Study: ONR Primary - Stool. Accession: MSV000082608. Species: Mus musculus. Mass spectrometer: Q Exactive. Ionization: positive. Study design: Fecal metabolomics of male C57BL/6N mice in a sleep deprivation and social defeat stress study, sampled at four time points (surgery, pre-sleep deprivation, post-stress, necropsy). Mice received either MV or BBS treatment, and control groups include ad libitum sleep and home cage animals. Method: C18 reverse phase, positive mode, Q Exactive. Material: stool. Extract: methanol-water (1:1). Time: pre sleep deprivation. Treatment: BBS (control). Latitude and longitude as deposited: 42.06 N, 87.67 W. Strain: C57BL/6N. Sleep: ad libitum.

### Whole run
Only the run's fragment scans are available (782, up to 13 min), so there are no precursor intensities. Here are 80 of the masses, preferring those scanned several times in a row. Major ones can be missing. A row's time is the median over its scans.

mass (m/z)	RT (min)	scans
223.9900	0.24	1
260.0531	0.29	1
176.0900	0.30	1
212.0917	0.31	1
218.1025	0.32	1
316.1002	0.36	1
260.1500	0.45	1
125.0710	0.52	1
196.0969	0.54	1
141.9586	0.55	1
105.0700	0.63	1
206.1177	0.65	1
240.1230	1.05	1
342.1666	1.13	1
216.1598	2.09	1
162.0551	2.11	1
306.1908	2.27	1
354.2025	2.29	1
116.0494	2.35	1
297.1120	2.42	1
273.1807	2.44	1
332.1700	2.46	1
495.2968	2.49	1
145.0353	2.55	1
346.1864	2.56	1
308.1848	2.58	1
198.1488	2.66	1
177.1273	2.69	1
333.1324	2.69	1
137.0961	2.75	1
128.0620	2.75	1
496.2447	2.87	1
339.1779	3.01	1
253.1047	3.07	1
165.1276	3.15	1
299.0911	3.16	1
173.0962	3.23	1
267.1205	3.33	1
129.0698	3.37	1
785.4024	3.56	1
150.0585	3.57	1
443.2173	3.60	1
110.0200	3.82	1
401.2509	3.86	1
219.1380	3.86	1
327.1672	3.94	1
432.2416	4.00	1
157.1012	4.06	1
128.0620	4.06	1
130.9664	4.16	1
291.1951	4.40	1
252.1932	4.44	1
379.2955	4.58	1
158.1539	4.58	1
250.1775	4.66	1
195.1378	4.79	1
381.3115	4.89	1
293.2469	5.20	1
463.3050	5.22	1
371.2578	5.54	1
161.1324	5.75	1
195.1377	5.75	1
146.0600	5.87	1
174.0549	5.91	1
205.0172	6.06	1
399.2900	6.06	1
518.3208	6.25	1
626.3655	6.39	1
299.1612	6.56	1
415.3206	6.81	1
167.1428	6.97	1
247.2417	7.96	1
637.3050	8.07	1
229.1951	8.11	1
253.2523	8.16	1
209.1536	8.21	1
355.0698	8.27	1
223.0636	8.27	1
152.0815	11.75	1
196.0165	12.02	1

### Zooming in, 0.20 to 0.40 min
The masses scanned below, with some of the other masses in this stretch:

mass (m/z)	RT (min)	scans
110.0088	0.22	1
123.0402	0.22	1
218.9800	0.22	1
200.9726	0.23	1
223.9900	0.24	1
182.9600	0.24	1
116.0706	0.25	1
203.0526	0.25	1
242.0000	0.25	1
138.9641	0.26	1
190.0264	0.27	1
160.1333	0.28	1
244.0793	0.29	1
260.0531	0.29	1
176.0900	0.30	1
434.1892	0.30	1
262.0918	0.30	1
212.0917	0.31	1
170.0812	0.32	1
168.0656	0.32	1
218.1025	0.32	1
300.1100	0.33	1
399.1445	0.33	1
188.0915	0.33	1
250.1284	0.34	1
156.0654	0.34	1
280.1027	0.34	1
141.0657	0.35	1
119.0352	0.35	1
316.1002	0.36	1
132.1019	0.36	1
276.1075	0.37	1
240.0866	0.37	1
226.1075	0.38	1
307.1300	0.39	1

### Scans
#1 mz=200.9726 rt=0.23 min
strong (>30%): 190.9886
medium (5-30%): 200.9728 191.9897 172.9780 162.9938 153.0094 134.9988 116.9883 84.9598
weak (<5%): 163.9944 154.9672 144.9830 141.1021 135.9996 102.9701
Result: Reads as magnesium adduct ion (MgC8H3NO2S+).

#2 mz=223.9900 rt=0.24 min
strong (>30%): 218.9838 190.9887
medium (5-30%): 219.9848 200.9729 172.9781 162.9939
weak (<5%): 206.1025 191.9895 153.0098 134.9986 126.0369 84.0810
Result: Reads as metal adduct ion.

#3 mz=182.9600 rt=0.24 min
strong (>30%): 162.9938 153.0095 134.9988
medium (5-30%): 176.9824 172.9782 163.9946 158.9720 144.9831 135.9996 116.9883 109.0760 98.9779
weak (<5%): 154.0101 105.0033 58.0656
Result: Reads as calcium adduct ion (CaC6H2NO2Na+).

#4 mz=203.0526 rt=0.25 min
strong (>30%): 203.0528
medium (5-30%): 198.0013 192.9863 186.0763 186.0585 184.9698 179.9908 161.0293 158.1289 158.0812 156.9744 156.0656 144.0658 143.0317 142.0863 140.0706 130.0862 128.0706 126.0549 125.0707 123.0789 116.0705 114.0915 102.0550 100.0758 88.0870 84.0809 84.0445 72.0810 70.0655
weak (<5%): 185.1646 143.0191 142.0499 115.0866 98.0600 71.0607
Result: Losses from the precursor: C2H4O2 to 143.0317. Low-mass fragments fit 126.0549 C6H8NO2+, 98.0600 C5H8NO+, 84.0445 C4H6NO+, 71.0607 C3H7N2+. Commonly read as 84.0445 (glutamate or glutamine fragment), though other structures fit.

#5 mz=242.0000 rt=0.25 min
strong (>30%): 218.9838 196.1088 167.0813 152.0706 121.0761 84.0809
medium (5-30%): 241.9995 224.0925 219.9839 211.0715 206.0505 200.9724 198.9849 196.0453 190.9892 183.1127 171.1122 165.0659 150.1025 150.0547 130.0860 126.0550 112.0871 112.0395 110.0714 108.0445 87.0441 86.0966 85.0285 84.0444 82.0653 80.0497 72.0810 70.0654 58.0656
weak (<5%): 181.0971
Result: Reads as inorganic or metal-containing ion. This scan alone may not settle the call.

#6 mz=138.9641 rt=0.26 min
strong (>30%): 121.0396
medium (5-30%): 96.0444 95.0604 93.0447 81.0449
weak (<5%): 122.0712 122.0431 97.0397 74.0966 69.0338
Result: Not annotated.

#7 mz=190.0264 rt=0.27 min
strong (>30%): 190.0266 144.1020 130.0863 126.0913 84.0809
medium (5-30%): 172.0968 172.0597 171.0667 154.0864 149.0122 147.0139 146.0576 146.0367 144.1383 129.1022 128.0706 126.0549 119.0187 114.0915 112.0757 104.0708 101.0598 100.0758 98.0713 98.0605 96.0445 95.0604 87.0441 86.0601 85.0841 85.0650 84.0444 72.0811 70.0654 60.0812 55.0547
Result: Ion formula probably C8H9KNO2+. Another ion of the same compound would help confirm this. Some main peaks are unassigned, so the spectrum may be mixed.

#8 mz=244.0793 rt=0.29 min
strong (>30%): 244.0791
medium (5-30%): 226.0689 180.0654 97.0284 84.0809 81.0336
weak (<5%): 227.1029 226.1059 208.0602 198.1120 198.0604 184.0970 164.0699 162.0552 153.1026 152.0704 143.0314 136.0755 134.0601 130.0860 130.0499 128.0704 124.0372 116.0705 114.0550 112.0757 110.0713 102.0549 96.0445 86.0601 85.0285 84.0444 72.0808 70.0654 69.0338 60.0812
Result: Fragment formulas: 226.0689 C8H13NNaO5+, 97.0284 C5H5O2+, 84.0809 C5H10N+, 81.0336 C5H5O+. C8H15NNaO6+; most likely C8H15NO6 as [M+Na]+. No structure assigned.
Ranked candidates for C8H15NO6 [M+Na]+: N-acetylglucosamine, CC(=O)NC1C(O)OC(CO)C(O)C1O 0.28; N-Acetyl-D-Mannosamine, CC(=O)NC(C=O)C(O)C(O)C(O)CO 0.07; something else 0.65

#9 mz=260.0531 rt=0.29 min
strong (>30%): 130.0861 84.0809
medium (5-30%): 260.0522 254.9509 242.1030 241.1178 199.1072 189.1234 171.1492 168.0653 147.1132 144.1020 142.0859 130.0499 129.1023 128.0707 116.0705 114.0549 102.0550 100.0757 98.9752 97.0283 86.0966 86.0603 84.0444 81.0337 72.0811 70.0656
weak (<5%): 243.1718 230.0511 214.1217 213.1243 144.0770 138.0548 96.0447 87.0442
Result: Comes out with scan 8, and the two masses fit one molecule, C8H15NO6, as [M+Na]+ there and [M+K]+ here. The ion is then C8H15KNO6+.

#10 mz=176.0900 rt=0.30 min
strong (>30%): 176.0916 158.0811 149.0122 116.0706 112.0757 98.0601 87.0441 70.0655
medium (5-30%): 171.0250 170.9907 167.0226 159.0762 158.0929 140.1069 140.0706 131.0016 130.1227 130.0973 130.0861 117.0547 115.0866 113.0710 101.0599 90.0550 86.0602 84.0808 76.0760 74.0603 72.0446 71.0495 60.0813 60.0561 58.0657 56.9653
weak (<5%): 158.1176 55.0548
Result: Low-mass fragments fit 158.0811 C7H12NO3+, 116.0706 C5H10NO2+, 112.0757 C6H10NO+, 98.0601 C5H8NO+, 87.0441 C4H7O2+.

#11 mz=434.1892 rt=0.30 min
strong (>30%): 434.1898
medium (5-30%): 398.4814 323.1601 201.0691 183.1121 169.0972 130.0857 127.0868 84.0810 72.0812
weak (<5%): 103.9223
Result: Fragments: 183.1121 C9H15N2O2+, 169.0972 C8H13N2O2+, 130.0857 C6H12NO2+, 127.0868 C6H11N2O+, 84.0810 C5H10N+, 72.0812 C4H10N+. Ion formula probably C17H32N5O4S2+.

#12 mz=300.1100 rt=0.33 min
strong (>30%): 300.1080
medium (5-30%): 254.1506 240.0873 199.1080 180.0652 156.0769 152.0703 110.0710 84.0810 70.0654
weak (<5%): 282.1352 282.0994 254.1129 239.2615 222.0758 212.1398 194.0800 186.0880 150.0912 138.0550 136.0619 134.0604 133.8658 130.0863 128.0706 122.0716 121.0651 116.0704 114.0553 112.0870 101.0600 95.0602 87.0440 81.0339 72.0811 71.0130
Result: Tentative formulas, best first: C14H14N5O3+ 0.58. The first would be C14H13N5O3 as [M+H]+. Assuming C14H14N5O3+: assigned ions: 152.0703 C8H10NO2+, 70.0654 C4H8N+. Losses from the precursor: H2O to 282.0994.

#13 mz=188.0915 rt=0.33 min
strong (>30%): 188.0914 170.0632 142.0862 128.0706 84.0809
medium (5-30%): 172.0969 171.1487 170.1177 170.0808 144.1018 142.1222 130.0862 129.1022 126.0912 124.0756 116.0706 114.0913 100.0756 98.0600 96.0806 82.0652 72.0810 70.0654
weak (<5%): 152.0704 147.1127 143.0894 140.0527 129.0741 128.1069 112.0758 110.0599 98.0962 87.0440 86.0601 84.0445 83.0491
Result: Fragment formulas: 142.0862 C7H12NO2+, 128.0706 C6H10NO2+, 84.0809 C5H10N+. C8H14NO4+; most likely C8H13NO4 as [M+H]+. No structure assigned.

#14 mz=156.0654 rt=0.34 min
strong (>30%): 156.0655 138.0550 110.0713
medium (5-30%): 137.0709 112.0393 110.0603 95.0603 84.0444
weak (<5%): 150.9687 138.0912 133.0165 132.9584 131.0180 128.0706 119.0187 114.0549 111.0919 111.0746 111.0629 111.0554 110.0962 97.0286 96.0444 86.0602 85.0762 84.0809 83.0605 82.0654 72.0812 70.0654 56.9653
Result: Ion formula C7H10NO3+; adduct and structure open. This scan alone may not settle the call.

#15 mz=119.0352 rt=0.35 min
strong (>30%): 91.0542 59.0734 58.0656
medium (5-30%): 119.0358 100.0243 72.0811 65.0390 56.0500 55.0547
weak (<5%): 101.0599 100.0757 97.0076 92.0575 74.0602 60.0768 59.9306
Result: Ion formula C5H3N4+; adduct and structure open. Another ion of the same compound would help confirm this.

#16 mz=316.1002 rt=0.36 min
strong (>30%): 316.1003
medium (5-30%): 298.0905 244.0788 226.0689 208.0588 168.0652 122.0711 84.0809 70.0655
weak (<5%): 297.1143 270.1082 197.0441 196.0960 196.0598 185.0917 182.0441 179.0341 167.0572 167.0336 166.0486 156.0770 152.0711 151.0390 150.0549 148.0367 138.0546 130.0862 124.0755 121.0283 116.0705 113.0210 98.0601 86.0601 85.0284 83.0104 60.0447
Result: Fragments: 244.0788 C8H15NNaO6+, 226.0689 C8H13NNaO5+. Tentatively N-Acetylmuramic Acid, CC(=O)NC1C(O)OC(CO)C(O)C1OC(C)C(=O)O (C11H19NO8, [M+Na]+).
Ranked candidates for C11H19NO8 [M+Na]+: N-Acetylmuramic Acid, CC(=O)NC1C(O)OC(CO)C(O)C1OC(C)C(=O)O 0.78; something else 0.22

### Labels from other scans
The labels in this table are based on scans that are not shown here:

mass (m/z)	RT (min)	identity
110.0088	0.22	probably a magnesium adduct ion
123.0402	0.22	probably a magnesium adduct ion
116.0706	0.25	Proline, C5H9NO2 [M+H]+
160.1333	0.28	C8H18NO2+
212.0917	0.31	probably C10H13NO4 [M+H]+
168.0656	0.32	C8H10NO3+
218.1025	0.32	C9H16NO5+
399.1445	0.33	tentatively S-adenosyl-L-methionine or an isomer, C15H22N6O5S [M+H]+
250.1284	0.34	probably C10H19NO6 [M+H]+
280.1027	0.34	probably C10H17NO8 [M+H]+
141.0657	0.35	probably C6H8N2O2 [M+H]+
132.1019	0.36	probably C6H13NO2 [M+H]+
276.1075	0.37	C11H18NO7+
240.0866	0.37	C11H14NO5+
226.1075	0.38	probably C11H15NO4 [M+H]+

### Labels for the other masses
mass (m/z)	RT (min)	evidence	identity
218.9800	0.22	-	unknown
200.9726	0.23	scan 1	probably a magnesium adduct ion
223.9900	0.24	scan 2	probably a metal adduct ion
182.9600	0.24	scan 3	probably a calcium adduct ion
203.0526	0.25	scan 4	unknown
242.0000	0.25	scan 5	probably an inorganic or metal-containing ion
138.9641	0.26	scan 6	unknown
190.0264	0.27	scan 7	tentatively C8H9KNO2+ (the spectrum may be mixed)
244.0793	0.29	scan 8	probably C8H15NO6 [M+Na]+
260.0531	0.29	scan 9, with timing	probably [M+K]+ of the molecule that gives 244.0793 (C8H15NO6)
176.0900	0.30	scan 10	unknown
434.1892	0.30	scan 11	tentatively C17H32N5O4S2+
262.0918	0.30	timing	probably [M+H-H2O]+ of the molecule that gives 280.1027 (C10H17NO8)
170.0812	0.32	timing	probably [M+H-H2O]+ of the molecule that gives 188.0915 (C8H13NO4)
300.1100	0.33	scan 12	unknown
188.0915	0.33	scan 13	probably C8H13NO4 [M+H]+
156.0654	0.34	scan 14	probably C7H10NO3+
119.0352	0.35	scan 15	probably C5H3N4+
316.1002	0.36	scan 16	tentatively N-Acetylmuramic Acid, C11H19NO8 [M+Na]+
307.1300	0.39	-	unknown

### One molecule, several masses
- At 0.29 min, 2 masses probably come from one molecule, C8H15NO6: 244.0793 [M+Na]+ and 260.0531 [M+K]+.
- At 0.33 min, 2 masses probably come from one molecule, C8H13NO4: 188.0915 [M+H]+ and 170.0812 [M+H-H2O]+.
- At 0.34 min, 2 masses probably come from one molecule, C10H17NO8: 280.1027 [M+H]+ and 262.0918 [M+H-H2O]+.